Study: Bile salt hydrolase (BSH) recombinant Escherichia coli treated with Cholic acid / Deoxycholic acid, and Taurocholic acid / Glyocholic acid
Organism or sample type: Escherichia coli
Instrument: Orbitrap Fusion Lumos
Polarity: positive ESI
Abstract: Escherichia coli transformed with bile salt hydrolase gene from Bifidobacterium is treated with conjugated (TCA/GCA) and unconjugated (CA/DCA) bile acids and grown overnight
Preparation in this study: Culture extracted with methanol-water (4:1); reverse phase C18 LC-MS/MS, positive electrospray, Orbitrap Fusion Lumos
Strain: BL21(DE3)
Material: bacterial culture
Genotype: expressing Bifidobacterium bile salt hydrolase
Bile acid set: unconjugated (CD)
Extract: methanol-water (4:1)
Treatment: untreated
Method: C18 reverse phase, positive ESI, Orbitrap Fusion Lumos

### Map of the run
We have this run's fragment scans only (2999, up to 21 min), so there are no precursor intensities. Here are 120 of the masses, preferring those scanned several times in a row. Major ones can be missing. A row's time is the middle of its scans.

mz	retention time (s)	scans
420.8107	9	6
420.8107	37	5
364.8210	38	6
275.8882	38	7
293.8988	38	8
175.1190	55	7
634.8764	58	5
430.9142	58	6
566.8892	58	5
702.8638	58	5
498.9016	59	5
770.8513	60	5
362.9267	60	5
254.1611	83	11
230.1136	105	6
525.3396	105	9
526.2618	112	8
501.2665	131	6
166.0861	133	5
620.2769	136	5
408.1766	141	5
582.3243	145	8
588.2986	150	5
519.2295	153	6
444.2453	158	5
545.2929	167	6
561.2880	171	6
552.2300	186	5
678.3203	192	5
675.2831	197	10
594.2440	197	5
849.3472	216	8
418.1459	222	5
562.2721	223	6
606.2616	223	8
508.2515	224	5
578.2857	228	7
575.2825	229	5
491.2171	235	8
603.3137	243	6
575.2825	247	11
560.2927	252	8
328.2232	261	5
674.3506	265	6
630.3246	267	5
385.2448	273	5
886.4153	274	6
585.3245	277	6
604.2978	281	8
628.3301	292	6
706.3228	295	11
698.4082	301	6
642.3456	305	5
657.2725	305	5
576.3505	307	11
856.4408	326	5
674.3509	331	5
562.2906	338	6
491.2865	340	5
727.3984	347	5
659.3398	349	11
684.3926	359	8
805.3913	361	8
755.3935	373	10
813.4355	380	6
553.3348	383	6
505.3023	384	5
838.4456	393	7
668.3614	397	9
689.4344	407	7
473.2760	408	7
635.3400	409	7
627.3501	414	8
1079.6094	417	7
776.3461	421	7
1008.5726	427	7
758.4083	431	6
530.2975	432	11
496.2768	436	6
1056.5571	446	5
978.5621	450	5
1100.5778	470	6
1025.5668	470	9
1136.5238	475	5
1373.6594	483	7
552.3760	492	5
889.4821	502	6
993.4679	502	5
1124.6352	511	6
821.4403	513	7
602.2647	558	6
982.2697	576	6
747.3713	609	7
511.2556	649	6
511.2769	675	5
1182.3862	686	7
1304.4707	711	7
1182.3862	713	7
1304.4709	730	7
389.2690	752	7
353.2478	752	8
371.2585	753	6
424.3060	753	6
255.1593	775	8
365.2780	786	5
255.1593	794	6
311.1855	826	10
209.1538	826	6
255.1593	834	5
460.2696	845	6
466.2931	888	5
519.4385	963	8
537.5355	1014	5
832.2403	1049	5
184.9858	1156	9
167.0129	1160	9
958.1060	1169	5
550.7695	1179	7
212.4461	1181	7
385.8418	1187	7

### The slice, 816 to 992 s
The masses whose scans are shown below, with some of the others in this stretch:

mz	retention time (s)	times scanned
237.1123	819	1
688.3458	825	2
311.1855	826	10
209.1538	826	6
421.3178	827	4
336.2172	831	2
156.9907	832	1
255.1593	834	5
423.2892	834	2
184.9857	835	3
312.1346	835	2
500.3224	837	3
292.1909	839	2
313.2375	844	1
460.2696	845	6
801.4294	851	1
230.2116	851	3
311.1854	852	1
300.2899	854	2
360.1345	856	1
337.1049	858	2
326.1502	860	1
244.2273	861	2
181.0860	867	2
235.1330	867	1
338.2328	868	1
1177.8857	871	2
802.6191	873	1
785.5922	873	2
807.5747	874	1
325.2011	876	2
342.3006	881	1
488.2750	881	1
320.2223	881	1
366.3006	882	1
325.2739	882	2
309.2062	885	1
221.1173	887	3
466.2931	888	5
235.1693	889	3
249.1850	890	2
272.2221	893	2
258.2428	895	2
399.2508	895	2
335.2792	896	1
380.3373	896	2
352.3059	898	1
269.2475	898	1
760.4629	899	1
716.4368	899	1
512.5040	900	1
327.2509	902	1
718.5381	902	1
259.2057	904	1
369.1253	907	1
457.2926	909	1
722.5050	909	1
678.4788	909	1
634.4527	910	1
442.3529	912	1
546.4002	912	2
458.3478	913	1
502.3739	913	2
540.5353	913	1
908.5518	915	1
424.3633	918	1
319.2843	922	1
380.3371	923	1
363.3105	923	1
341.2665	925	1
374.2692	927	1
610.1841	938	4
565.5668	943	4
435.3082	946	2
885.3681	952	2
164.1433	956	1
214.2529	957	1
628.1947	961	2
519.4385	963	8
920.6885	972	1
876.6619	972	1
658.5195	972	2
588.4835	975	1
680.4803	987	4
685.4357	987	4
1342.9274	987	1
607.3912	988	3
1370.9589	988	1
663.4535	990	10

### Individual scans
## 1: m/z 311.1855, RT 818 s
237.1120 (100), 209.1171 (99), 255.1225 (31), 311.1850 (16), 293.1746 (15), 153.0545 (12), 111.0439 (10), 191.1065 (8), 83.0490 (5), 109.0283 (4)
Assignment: Likely formula C17H26O5 ([M+H]+, ion C17H27O5+). Confidence 0.82.
Peak assignments:
  83.0490 C5H7O+
  109.0283 C6H5O2+
  111.0439 C6H7O2+
  153.0545 C8H9O3+
  191.1065 C12H15O2+
  209.1171 C12H17O3+
  237.1120 C13H17O4+
  255.1225 C13H19O5+
  293.1746 C17H25O4+
  311.1850 C17H27O5+ precursor

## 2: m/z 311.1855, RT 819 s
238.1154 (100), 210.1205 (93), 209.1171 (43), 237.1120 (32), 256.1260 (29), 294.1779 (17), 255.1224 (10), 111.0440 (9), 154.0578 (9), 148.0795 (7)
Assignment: Tentative composition C17H27O5+. A better scan would help confirm this. Much of the strong signal is not assigned to this ion.

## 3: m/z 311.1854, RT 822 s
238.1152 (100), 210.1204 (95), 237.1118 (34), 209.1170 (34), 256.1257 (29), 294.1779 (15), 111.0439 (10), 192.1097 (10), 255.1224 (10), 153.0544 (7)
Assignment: Tentative composition C17H27O5+. A better scan would help confirm this. Much of the strong signal is not assigned to this ion.

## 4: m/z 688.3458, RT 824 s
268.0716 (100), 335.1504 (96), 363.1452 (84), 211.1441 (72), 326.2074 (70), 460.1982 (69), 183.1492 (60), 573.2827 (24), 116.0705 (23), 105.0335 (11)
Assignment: Tentative composition C36H46N7O7+. Confidence 0.69.
Peak assignments:
  105.0335 C7H5O+
  116.0705 C5H10NO2+
  183.1492 C10H19N2O+
  211.1441 C11H19N2O2+
  268.0716 C14H10N3O3+
  335.1504 C19H19N4O2+
  363.1452 C20H19N4O3+
  460.1982 C25H26N5O4+

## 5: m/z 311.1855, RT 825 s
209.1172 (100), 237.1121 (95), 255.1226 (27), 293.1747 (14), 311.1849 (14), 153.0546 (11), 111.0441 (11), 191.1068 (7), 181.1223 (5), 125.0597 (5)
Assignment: Likely formula C17H26O5 ([M+H]+, ion C17H27O5+). Confidence 0.83.
Peak assignments:
  111.0441 C6H7O2+
  125.0597 C7H9O2+
  153.0546 C8H9O3+
  181.1223 C11H17O2+
  191.1068 C12H15O2+
  209.1172 C12H17O3+
  237.1121 C13H17O4+
  255.1226 C13H19O5+
  293.1747 C17H25O4+
  311.1849 C17H27O5+ precursor

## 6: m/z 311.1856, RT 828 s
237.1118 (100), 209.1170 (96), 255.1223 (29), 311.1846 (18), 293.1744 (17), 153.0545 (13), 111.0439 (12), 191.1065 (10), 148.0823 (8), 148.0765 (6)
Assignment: Likely formula C17H26O5 ([M+H]+, ion C17H27O5+). Confidence 0.81.
Peak assignments:
  111.0439 C6H7O2+
  153.0545 C8H9O3+
  191.1065 C12H15O2+
  209.1170 C12H17O3+
  237.1118 C13H17O4+
  255.1223 C13H19O5+
  293.1744 C17H25O4+
  311.1846 C17H27O5+ precursor

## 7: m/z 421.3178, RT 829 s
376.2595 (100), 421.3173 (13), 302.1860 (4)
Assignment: Losses from the precursor: C2H7N to 376.2595. Candidate ion formulas, none certain: C23H41N4O3+, score 0.58. If right, neutral C23H40N4O3, [M+H]+. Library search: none.

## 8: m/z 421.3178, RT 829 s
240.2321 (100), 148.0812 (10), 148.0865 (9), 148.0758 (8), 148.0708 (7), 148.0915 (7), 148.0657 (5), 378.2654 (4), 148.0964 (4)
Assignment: Candidate ion formulas, none certain: C23H41N4O3+, score 0.18. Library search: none.

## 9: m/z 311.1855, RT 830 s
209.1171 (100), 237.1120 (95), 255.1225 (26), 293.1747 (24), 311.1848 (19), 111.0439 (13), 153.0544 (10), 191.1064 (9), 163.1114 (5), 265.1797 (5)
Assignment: Likely formula C17H26O5 ([M+H]+, ion C17H27O5+). Confidence 0.82.
Peak assignments:
  111.0439 C6H7O2+
  153.0544 C8H9O3+
  163.1114 C11H15O+
  191.1064 C12H15O2+
  209.1171 C12H17O3+
  237.1120 C13H17O4+
  255.1225 C13H19O5+
  265.1797 C16H25O3+
  293.1747 C17H25O4+
  311.1848 C17H27O5+ precursor

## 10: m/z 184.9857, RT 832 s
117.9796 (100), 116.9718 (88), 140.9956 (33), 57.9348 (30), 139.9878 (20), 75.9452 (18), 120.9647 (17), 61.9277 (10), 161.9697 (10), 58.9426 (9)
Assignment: Reads as inorganic or metal-containing ion. Confidence 0.80.

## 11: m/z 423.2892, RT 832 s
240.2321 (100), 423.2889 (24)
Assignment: Likely CCCCCCCCCCCC(=O)NCCC[N+](C)(C)CC(O)CS(=O)(=O)[O-] or a close isomer (C20H42N2O5S, [M+H]+). Confidence 0.72.
Peak assignments:
  240.2321 C15H30NO+
  423.2889 C20H43N2O5S+ precursor

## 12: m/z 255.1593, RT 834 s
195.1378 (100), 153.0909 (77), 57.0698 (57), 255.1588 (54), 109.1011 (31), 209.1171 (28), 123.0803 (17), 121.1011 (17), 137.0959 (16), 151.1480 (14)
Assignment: Likely formula C14H22O4 ([M+H]+, ion C14H23O4+). Confidence 0.86.
Peak assignments:
  57.0698 C4H9+
  109.1011 C8H13+
  121.1011 C9H13+
  123.0803 C8H11O+
  137.0959 C9H13O+
  151.1480 C11H19+
  153.0909 C9H13O2+
  195.1378 C12H19O2+
  209.1171 C12H17O3+
  255.1588 C14H23O4+ precursor

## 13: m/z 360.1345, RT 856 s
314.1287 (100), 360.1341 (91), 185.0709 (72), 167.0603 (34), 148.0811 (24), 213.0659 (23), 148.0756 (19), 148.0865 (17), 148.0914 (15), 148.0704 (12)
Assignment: Likely formula C21H17N3O3 ([M+H]+, ion C21H18N3O3+). Confidence 0.86.
Peak assignments:
  167.0603 C11H7N2+
  185.0709 C11H9N2O+
  213.0659 C12H9N2O2+
  314.1287 C20H16N3O+
  360.1341 C21H18N3O3+ precursor

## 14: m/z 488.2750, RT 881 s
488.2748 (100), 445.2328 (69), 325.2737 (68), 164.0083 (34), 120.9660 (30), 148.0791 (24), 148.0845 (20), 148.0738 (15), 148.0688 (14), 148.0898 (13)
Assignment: Probably LPE 17:1, C22H44NO7P, as [M+Na]+. Another ion of the same compound would help confirm this. Confidence 0.86.
Peak assignments:
  164.0083 C2H8NNaO4P+
  325.2737 C20H37O3+
  445.2328 C20H39NaO7P+
  488.2748 C22H44NNaO7P+ precursor

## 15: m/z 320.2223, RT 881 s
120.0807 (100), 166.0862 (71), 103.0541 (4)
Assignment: C19H29NO3, seen as [M+H]+. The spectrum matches Phe-C10:0, CCCCCCCCCC(=O)NC(Cc1ccccc1)C(=O)O (MSI level 2). Regioisomers cannot be ruled out by MS2.
Peak assignments:
  103.0541 C8H7+
  120.0807 C8H10N+ phenylalanine immonium
  166.0862 C9H12NO2+ (*NC(Cc1ccccc1)C(=O)O)

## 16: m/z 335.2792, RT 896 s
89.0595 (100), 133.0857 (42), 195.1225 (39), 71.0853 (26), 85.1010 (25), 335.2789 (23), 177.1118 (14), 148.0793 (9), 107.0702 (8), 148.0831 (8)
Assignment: Tentatively 2-[2-[2-(2-decoxyethoxy)ethoxy]ethoxy]ethanol, CCCCCCCCCCOCCOCCOCCOCCO or a related isomer (C18H38O5, [M+H]+). Confidence 0.66. Likely class: Organooxygen compounds.
Peak assignments:
  71.0853 C5H11+
  85.1010 C6H13+
  107.0702 C4H11O3+
  195.1225 C8H19O5+
  335.2789 C18H39O5+ precursor

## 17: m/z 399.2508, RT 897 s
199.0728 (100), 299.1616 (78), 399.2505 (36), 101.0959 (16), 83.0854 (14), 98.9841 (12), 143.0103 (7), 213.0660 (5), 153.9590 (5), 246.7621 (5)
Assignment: Neutral formula C18H39O7P ([M+H]+); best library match Tri(butoxyethyl)phosphate, SMILES CCCCOCCOP(=O)(OCCOCCCC)OCCOCCCC.
Peak assignments:
  83.0854 C6H11+
  98.9841 H4O4P+
  101.0959 C6H13O+ (*CCOCCCC)
  143.0103 C2H8O5P+
  199.0728 C6H16O5P+
  299.1616 C12H28O6P+ (*OP(=O)(OCCOCCCC)OCCOCCCC)
  399.2505 C18H40O7P+ precursor

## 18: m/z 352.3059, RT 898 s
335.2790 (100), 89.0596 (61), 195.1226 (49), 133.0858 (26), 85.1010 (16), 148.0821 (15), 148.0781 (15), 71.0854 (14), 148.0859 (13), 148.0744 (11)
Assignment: Appears at about the same time as scan 16, and the two masses fit one molecule, C18H38O5, as [M+H]+ there and [M+NH4]+ here. Tentatively 2-[2-[2-(2-decoxyethoxy)ethoxy]ethoxy]ethanol, CCCCCCCCCCOCCOCCOCCOCCO or a related isomer (C18H38O5, [M+NH4]+). Confidence 0.60. Likely class: Organooxygen compounds.
Peak assignments:
  71.0854 C5H11+
  85.1010 C6H13+
  195.1226 C8H19O5+
  335.2790 C18H39O5+

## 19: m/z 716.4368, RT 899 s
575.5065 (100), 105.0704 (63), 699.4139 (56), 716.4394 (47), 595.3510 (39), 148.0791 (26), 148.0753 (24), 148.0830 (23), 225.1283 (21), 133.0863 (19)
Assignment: No confident formula. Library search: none.

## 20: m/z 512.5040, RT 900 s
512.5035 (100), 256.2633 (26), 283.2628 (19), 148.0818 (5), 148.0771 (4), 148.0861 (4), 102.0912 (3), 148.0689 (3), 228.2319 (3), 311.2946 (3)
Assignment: The ion is C32H66NO3+. Confidence 0.93.
Peak assignments:
  102.0912 C5H12NO+
  228.2319 C14H30NO+
  256.2633 C16H34NO+
  283.2628 C18H35O2+
  311.2946 C20H39O2+
  512.5035 C32H66NO3+ precursor

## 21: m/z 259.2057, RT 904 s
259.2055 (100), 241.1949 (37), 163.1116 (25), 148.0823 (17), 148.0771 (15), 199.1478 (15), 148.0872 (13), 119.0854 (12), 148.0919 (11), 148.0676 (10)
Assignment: The ion is C18H27O+. Confidence 1.00.
Peak assignments:
  119.0854 C9H11+
  163.1116 C11H15O+
  199.1478 C15H19+
  241.1949 C18H25+
  259.2055 C18H27O+ precursor

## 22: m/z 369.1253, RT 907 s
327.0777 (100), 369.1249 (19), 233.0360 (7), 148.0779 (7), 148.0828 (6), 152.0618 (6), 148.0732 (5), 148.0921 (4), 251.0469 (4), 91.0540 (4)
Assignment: Likely formula C21H21O4P ([M+H]+, ion C21H22O4P+). Confidence 0.97.
Peak assignments:
  91.0540 C7H7+
  233.0360 C12H10O3P+
  251.0469 C12H12O4P+
  327.0777 C18H16O4P+
  369.1249 C21H22O4P+ precursor

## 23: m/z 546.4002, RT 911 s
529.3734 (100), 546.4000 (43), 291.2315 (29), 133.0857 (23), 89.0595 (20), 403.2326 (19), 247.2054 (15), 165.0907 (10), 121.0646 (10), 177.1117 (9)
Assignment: Likely formula C29H52O8 ([M+NH4]+, ion C29H56NO8+). Confidence 0.98. Likely class: Benzene and substituted derivatives.
Possible structures for C29H52O8 [M+NH4]+ (probability):
  CCCCCCC(C)(C)c1ccc(OCCOCCOCCOCCOCCOCCOCCO)cc1 (0.31)
  CCCCCCCCCc1ccc(OCCOCCOCCOCCOCCOCCOCCO)cc1 (0.15)
  CCC(C)CCC(CC)c1ccc(OCCOCCOCCOCCOCCOCCOCCO)cc1 (0.05)
  CC(C)CCCCCCc1ccc(OCCOCCOCCOCCOCCOCCOCCO)cc1 (0.04)
  not listed (0.45)
Peak assignments:
  121.0646 C8H9O+
  165.0907 C10H13O2+
  247.2054 C17H27O+
  291.2315 C19H31O2+
  403.2326 C20H35O8+
  529.3734 C29H53O8+
  546.4000 C29H56NO8+ precursor

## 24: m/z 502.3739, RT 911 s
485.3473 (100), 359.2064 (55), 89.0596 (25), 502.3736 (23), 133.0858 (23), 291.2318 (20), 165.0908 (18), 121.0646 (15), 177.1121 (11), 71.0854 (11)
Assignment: Likely formula C27H48O7 ([M+NH4]+, ion C27H52NO7+). Confidence 0.90.
Possible structures for C27H48O7 [M+NH4]+ (probability):
  CCCCCCC(C)(C)c1ccc(OCCOCCOCCOCCOCCOCCO)cc1 (0.13)
  CCCCCCCCCc1ccc(OCCOCCOCCOCCOCCOCCO)cc1 (0.12)
  not listed (0.75)
Peak assignments:
  71.0854 C5H11+
  121.0646 C8H9O+
  165.0908 C10H13O2+
  359.2064 C18H31O7+
  485.3473 C27H49O7+
  502.3736 C27H52NO7+ precursor

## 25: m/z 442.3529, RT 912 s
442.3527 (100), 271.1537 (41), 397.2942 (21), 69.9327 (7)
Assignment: Tentative composition C25H48NO5+. Confidence 0.54.
Peak assignments:
  271.1537 C14H23O5+
  397.2942 C23H41O5+
  442.3527 C25H48NO5+ precursor

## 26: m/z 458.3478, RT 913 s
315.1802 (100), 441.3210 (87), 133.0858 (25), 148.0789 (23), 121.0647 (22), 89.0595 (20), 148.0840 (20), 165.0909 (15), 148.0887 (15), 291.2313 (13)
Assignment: Likely formula C25H44O6 ([M+NH4]+, ion C25H48NO6+). Confidence 0.94. Likely class: Benzene and substituted derivatives.
Possible structures for C25H44O6 [M+NH4]+ (probability):
  CCCCCCC(C)(C)c1ccc(OCCOCCOCCOCCOCCO)cc1 (0.50)
  CCCCCCCCCc1ccc(OCCOCCOCCOCCOCCO)cc1 (0.06)
  CCC(C)CCC(CC)c1ccc(OCCOCCOCCOCCOCCO)cc1 (0.04)
  CCCCCC(C)(CC)c1ccc(OCCOCCOCCOCCOCCO)cc1 (0.04)
  not listed (0.36)
Peak assignments:
  121.0647 C8H9O+
  165.0909 C10H13O2+
  315.1802 C16H27O6+
  441.3210 C25H45O6+

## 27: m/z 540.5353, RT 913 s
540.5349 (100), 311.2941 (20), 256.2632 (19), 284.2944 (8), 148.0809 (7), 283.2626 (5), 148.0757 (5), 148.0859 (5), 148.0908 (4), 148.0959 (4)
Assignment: The ion is C34H70NO3+. Confidence 0.91.
Peak assignments:
  256.2632 C16H34NO+
  283.2626 C18H35O2+
  284.2944 C18H38NO+
  311.2941 C20H39O2+
  540.5349 C34H70NO3+ precursor

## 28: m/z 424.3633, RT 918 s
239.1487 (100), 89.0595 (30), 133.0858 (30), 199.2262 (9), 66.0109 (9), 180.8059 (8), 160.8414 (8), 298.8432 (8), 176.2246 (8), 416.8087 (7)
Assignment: Tentatively Laureth-5, CCCCCCCCCCCCOCCOCCOCCOCCOCCO or a related isomer (C22H46O6, [M+NH4]+). Confidence 0.67. Likely class: Organooxygen compounds.
Peak assignments:
  239.1487 C10H23O6+

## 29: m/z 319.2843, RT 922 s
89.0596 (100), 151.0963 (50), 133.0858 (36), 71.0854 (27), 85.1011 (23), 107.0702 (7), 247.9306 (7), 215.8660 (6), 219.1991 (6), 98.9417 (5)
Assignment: [M+H]+ of Triethylene Glycol Monododecyl Ether (C18H38O4); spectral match. O(CCOCCO)CCOCCCCCCCCCCCC The spectrum does not place double bonds or branches.
Peak assignments:
  71.0854 C5H11+
  85.1011 C6H13+
  107.0702 C4H11O3+
  151.0963 C6H15O4+

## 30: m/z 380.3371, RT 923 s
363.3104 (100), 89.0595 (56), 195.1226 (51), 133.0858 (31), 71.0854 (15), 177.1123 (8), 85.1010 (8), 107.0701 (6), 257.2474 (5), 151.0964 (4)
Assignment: Likely 3,6,9,12-Tetraoxatetracosan-1-ol, CCCCCCCCCCCCOCCOCCOCCOCCO or a close isomer (C20H42O5, [M+NH4]+). Confidence 0.81.
Peak assignments:
  71.0854 C5H11+
  85.1010 C6H13+
  107.0701 C4H11O3+
  151.0964 C6H15O4+
  195.1226 C8H19O5+
  363.3104 C20H43O5+

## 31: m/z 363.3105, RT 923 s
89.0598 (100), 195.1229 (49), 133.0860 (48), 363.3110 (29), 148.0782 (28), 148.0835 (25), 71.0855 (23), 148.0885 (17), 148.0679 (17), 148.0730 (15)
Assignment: Appears at about the same time as scan 30, and together they fit one molecule, C20H42O5, as [M+NH4]+ there and [M+H]+ here. Tentatively 3,6,9,12-Tetraoxatetracosan-1-ol, CCCCCCCCCCCCOCCOCCOCCOCCO or a related isomer (C20H42O5, [M+H]+). Confidence 0.58.
Possible structures for C20H42O5 [M+H]+ (probability):
  3,6,9,12-Tetraoxatetracosan-1-ol, CCCCCCCCCCCCOCCOCCOCCOCCO (0.42)
  2-[2-[2-[2-(2-methylundecoxy)ethoxy]ethoxy]ethoxy]ethanol, CCCCCCCCCC(C)COCCOCCOCCOCCO (0.04)
  2-[2-[2-[2-(3-methylundecoxy)ethoxy]ethoxy]ethoxy]ethanol, CCCCCCCCC(C)CCOCCOCCOCCOCCO (0.04)
  2-[2-[2-[2-(8-methylundecoxy)ethoxy]ethoxy]ethoxy]ethanol, CCCC(C)CCCCCCCOCCOCCOCCOCCO (0.03)
  not listed (0.47)
Peak assignments:
  71.0855 C5H11+
  195.1229 C8H19O5+
  363.3110 C20H43O5+ precursor

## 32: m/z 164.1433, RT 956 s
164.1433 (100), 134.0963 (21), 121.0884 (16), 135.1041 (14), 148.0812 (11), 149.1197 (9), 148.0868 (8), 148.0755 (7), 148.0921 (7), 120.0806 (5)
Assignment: The ion is C11H18N+. Confidence 1.00.
Possible structures for C11H18N [M]+ (probability):
  (2-ethylphenyl)-trimethylazanium, CCc1ccccc1[N+](C)(C)C (0.07)
  diethyl-methyl-phenylazanium, CC[N+](C)(CC)c1ccccc1 (0.06)
  ethyl-dimethyl-(2-methylphenyl)azanium, CC[N+](C)(C)c1ccccc1C (0.04)
  ethyl-dimethyl-(4-methylphenyl)azanium, CC[N+](C)(C)c1ccc(C)cc1 (0.03)
  not listed (0.80)
Peak assignments:
  120.0806 C8H10N+
  121.0884 C8H11N+•
  134.0963 C9H12N+
  135.1041 C9H13N+•
  149.1197 C10H15N+•
  164.1433 C11H18N+ precursor

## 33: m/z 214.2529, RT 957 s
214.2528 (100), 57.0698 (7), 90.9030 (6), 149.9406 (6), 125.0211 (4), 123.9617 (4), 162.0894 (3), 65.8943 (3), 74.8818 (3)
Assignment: The ion is C14H32N+.

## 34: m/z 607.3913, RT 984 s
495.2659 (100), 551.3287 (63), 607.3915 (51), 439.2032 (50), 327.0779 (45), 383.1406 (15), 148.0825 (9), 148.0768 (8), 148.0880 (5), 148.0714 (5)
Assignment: Likely formula C38H55O4P ([M+H]+, ion C38H56O4P+). Confidence 0.93.
Possible structures for C38H55O4P [M+H]+ (probability):
  CC(C)(C)c1ccc(OP(=O)(Oc2ccc(C(C)(C)C)cc2C(C)(C)C)Oc2ccc(C(C)(C)C)cc2C(C)(C)C)cc1 (in silico) (0.15)
  (2-tert-butylphenyl) bis(2,4-ditert-butylphenyl) phosphate, CC(C)(C)c1ccc(OP(=O)(Oc2ccccc2C(C)(C)C)Oc2ccc(C(C)(C)C)cc2C(C)(C)C)c(C(C)(C)C)c1 (0.14)
  not listed (0.71)
Peak assignments:
  327.0779 C18H16O4P+
  383.1406 C22H24O4P+
  439.2032 C26H32O4P+
  495.2659 C30H40O4P+
  551.3287 C34H48O4P+
  607.3915 C38H56O4P+ precursor

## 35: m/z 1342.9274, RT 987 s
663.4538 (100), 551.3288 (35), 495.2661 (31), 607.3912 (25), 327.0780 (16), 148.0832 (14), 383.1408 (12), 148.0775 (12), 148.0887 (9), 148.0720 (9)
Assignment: Tentative composition C84H130NO8P2+. Another ion of the same compound would help confirm this. Much of the strong signal is not assigned to this ion.

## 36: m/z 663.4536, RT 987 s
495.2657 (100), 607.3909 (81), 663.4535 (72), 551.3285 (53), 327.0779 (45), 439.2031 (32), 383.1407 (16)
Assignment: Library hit: Tris(2,4-di-tert-butylphenyl)phosphate; C42H63O4P; [M+H]+; CC(C)(C)c1ccc(OP(=O)(Oc2ccc(C(C)(C)C)cc2C(C)(C)C)Oc2ccc(C(C)(C)C)cc2C(C)(C)C)c(C(C)(C)C)c1.
Peak assignments:
  383.1407 C22H24O4P+
  439.2031 C26H32O4P+
  495.2657 C30H40O4P+
  551.3285 C34H48O4P+
  607.3909 C38H56O4P+
  663.4535 C42H64O4P+ precursor

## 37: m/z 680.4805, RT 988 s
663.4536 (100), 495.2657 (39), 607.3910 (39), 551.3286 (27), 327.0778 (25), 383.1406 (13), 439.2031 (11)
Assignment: [M+NH4]+ of C42H63O4P, probably Tris(2,4-di-tert-butylphenyl)phosphate, CC(C)(C)c1ccc(OP(=O)(Oc2ccc(C(C)(C)C)cc2C(C)(C)C)Oc2ccc(C(C)(C)C)cc2C(C)(C)C)c(C(C)(C)C)c1. Confidence 0.72.
Possible structures for C42H63O4P [M+NH4]+ (probability):
  Tris(2,4-di-tert-butylphenyl)phosphate, CC(C)(C)c1ccc(OP(=O)(Oc2ccc(C(C)(C)C)cc2C(C)(C)C)Oc2ccc(C(C)(C)C)cc2C(C)(C)C)c(C(C)(C)C)c1 (0.72)
  tris(3,5-ditert-butylphenyl) phosphate, CC(C)(C)c1cc(OP(=O)(Oc2cc(C(C)(C)C)cc(C(C)(C)C)c2)Oc2cc(C(C)(C)C)cc(C(C)(C)C)c2)cc(C(C)(C)C)c1 (0.04)
  not listed (0.24)
Peak assignments:
  327.0778 C18H16O4P+
  383.1406 C22H24O4P+
  439.2031 C26H32O4P+
  495.2657 C30H40O4P+
  551.3286 C34H48O4P+
  607.3910 C38H56O4P+
  663.4536 C42H64O4P+

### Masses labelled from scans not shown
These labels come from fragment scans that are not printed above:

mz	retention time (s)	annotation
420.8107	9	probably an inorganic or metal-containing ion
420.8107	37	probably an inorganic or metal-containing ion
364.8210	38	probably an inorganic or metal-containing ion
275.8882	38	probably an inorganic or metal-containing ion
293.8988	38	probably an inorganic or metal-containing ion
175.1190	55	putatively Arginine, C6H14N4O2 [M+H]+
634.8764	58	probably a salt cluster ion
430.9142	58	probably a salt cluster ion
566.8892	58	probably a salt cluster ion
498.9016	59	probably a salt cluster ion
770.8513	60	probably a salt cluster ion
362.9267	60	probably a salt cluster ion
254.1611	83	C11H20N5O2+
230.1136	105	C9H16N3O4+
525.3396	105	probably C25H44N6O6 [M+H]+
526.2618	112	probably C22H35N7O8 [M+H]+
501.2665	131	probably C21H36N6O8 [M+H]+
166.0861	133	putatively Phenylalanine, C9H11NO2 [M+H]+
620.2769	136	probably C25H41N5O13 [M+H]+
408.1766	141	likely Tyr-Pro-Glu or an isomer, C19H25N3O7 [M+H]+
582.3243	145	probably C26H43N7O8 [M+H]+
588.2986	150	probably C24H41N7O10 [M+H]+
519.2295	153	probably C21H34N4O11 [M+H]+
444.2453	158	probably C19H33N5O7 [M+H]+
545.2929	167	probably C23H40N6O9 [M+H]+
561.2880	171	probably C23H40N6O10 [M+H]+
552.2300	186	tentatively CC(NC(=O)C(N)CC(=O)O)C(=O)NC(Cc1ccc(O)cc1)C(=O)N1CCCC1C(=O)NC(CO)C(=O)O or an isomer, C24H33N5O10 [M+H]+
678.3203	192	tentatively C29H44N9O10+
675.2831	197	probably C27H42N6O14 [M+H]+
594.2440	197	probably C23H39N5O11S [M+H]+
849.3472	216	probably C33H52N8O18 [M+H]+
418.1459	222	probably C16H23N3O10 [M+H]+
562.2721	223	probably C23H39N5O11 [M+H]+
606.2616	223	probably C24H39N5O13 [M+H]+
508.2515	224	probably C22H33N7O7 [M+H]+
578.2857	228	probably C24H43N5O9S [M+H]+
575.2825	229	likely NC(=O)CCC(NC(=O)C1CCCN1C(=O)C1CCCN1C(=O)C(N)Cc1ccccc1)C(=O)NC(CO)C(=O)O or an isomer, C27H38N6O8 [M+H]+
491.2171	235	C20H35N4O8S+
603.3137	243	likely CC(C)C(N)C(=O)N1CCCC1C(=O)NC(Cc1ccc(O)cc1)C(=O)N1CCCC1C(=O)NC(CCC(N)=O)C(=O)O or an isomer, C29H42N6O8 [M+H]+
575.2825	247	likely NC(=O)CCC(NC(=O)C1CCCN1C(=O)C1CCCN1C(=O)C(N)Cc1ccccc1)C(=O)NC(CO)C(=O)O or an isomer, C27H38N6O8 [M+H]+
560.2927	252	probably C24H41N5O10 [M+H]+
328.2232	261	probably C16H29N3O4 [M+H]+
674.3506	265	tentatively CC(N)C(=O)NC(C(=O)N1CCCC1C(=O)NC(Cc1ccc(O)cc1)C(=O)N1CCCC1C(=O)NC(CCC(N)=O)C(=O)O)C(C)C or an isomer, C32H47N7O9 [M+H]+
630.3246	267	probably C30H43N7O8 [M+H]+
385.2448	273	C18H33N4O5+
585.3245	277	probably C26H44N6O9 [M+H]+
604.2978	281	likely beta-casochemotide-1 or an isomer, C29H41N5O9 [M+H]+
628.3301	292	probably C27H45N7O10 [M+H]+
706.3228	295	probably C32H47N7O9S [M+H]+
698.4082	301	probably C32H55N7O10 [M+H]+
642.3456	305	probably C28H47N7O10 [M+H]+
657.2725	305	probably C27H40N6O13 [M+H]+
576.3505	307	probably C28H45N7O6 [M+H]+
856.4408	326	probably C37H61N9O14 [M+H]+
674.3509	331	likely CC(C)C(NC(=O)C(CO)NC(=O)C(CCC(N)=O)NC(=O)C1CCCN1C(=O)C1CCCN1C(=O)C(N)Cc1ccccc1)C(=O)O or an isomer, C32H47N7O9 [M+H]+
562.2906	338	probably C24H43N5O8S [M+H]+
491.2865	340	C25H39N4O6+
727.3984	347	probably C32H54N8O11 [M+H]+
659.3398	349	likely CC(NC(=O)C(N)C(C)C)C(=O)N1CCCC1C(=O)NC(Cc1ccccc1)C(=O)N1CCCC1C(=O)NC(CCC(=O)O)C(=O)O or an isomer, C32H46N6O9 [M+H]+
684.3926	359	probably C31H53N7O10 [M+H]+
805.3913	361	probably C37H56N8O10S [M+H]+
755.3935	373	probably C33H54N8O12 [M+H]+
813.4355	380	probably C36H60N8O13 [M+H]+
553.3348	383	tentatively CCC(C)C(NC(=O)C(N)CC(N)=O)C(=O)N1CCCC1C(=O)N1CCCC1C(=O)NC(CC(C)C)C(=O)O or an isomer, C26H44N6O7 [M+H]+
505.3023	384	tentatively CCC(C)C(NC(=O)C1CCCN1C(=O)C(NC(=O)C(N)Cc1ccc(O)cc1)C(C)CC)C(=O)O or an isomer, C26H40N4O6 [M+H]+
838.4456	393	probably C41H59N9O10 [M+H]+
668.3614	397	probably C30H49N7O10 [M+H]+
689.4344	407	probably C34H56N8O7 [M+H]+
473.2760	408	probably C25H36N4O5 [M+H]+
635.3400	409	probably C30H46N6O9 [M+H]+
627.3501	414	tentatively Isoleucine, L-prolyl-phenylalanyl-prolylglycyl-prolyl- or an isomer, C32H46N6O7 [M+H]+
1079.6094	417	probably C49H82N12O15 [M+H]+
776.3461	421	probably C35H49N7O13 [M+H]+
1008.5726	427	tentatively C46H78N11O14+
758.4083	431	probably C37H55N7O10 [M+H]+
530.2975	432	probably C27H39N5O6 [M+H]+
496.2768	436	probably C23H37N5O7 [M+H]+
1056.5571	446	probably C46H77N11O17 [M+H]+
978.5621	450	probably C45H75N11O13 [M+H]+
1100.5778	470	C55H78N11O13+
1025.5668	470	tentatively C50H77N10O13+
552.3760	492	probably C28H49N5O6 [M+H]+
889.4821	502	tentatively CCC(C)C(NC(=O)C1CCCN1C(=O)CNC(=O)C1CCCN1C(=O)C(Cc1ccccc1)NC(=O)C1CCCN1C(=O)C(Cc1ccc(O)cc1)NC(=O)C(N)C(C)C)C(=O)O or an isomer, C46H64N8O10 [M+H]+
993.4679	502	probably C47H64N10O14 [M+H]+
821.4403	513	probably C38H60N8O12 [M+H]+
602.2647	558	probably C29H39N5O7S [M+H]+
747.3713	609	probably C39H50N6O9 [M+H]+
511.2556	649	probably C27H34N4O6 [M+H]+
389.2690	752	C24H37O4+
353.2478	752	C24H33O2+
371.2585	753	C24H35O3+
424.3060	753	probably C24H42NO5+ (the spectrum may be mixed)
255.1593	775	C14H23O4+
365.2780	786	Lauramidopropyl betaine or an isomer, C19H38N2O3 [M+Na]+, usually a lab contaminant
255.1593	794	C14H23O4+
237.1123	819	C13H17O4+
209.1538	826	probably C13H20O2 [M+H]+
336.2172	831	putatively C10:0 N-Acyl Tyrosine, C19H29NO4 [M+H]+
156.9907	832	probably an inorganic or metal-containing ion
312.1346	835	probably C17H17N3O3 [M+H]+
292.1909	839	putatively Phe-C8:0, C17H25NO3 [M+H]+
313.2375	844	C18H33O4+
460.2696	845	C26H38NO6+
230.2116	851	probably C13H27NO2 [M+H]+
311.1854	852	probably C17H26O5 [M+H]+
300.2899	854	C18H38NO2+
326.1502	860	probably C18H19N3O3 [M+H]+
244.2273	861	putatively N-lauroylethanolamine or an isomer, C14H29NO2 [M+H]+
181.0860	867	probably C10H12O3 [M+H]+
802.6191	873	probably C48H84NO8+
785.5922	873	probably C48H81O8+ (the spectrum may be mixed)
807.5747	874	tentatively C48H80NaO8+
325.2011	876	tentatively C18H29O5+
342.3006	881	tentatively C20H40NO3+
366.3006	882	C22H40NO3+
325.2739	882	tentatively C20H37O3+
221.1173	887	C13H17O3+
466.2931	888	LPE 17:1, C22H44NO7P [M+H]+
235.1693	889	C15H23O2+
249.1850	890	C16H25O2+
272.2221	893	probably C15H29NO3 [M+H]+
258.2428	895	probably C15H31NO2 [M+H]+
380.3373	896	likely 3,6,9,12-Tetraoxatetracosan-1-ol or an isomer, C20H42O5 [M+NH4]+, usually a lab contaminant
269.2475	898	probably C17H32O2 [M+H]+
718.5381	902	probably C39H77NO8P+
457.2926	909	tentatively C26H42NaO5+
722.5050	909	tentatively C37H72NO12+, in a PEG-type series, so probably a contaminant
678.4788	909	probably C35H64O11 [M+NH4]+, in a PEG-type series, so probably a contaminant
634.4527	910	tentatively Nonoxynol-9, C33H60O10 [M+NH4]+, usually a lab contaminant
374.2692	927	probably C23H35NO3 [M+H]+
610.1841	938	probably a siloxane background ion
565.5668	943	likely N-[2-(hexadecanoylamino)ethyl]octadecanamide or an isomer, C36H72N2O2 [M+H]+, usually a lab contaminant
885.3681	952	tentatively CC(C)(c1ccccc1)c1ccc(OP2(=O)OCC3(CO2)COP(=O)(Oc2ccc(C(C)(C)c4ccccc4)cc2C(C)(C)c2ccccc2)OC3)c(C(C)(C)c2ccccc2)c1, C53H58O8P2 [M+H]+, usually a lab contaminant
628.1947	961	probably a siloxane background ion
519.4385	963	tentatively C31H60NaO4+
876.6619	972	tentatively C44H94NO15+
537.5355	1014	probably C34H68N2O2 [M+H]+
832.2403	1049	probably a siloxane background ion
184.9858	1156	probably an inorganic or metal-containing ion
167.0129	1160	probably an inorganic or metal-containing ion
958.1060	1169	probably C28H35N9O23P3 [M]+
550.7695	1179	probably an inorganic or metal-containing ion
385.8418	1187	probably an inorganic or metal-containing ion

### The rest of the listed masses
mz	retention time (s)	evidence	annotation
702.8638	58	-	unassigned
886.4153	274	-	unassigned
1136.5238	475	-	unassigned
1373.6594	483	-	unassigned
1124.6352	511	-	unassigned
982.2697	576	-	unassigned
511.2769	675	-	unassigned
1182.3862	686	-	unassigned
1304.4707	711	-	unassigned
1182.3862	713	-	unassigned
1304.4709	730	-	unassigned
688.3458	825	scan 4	tentatively C36H46N7O7+
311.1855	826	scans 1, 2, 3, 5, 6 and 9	probably C17H26O5 [M+H]+
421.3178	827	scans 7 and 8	unassigned
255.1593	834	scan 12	probably C14H22O4 [M+H]+
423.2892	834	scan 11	likely CCCCCCCCCCCC(=O)NCCC[N+](C)(C)CC(O)CS(=O)(=O)[O-] or an isomer, C20H42N2O5S [M+H]+, usually a lab contaminant
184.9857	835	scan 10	probably an inorganic or metal-containing ion
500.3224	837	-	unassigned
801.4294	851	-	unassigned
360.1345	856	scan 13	probably C21H17N3O3 [M+H]+
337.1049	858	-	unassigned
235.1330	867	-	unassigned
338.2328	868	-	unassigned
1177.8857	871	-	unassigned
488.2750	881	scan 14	likely LPE 17:1, C22H44NO7P [M+Na]+
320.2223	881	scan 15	putatively Phe-C10:0, C19H29NO3 [M+H]+
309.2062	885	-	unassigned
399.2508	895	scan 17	putatively Tri(butoxyethyl)phosphate, C18H39O7P [M+H]+, usually a lab contaminant
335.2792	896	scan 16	tentatively 2-[2-[2-(2-decoxyethoxy)ethoxy]ethoxy]ethanol or an isomer, C18H38O5 [M+H]+, usually a lab contaminant
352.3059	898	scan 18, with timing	probably [M+NH4]+ of the molecule that gives 335.2792 (C18H38O5), usually a lab contaminant
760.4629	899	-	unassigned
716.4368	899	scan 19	unassigned
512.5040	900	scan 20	C32H66NO3+
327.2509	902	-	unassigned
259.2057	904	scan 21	C18H27O+
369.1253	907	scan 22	probably C21H21O4P [M+H]+
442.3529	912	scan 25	tentatively C25H48NO5+
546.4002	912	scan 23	probably C29H52O8 [M+NH4]+, in a PEG-type series, so probably a contaminant
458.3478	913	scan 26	probably C25H44O6 [M+NH4]+, in a PEG-type series, so probably a contaminant
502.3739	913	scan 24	probably C27H48O7 [M+NH4]+, in a PEG-type series, so probably a contaminant
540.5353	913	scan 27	C34H70NO3+
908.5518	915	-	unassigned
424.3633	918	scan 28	tentatively Laureth-5 or an isomer, C22H46O6 [M+NH4]+, usually a lab contaminant
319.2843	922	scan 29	putatively Triethylene Glycol Monododecyl Ether or an isomer, C18H38O4 [M+H]+, usually a lab contaminant
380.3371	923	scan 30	likely 3,6,9,12-Tetraoxatetracosan-1-ol or an isomer, C20H42O5 [M+NH4]+, usually a lab contaminant
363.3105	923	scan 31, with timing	probably [M+H]+ of the molecule that gives 380.3371 (likely 3,6,9,12-Tetraoxatetracosan-1-ol or an isomer), usually a lab contaminant
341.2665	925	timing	probably [M+Na]+ of the molecule that gives 319.2843 (putatively Triethylene Glycol Monododecyl Ether or an isomer), usually a lab contaminant
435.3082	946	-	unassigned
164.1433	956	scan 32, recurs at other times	C11H18N+ (perhaps background, or a peak's tail)
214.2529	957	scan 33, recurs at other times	probably C14H32N+ (perhaps background, or a peak's tail)
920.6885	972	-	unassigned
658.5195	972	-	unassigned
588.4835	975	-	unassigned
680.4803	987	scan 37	likely Tris(2,4-di-tert-butylphenyl)phosphate, C42H63O4P [M+NH4]+, usually a lab contaminant
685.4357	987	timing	probably [M+Na]+ of the molecule that gives 680.4803 (likely Tris(2,4-di-tert-butylphenyl)phosphate), usually a lab contaminant
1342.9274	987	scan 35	tentatively C84H130NO8P2+ (the spectrum may be mixed)
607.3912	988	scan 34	probably C38H55O4P [M+H]+
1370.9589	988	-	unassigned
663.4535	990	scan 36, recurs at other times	putatively Tris(2,4-di-tert-butylphenyl)phosphate, C42H63O4P [M+H]+, usually a lab contaminant (perhaps background, or a peak's tail)
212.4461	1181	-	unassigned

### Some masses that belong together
- At 896 s, 2 masses probably come from one molecule, tentatively 2-[2-[2-(2-decoxyethoxy)ethoxy]ethoxy]ethanol or an isomer (C18H38O5), usually a lab contaminant: 335.2792 [M+H]+ and 352.3059 [M+NH4]+.
- At 922 s, 2 masses probably come from one molecule, putatively Triethylene Glycol Monododecyl Ether or an isomer (C18H38O4), usually a lab contaminant: 319.2843 [M+H]+ and 341.2665 [M+Na]+.
- At 923 s, 2 masses probably come from one molecule, likely 3,6,9,12-Tetraoxatetracosan-1-ol or an isomer (C20H42O5), usually a lab contaminant: 380.3371 [M+NH4]+ and 363.3105 [M+H]+.
- At 987 s, 2 masses probably come from one molecule, likely Tris(2,4-di-tert-butylphenyl)phosphate (C42H63O4P), usually a lab contaminant: 680.4803 [M+NH4]+ and 685.4357 [M+Na]+.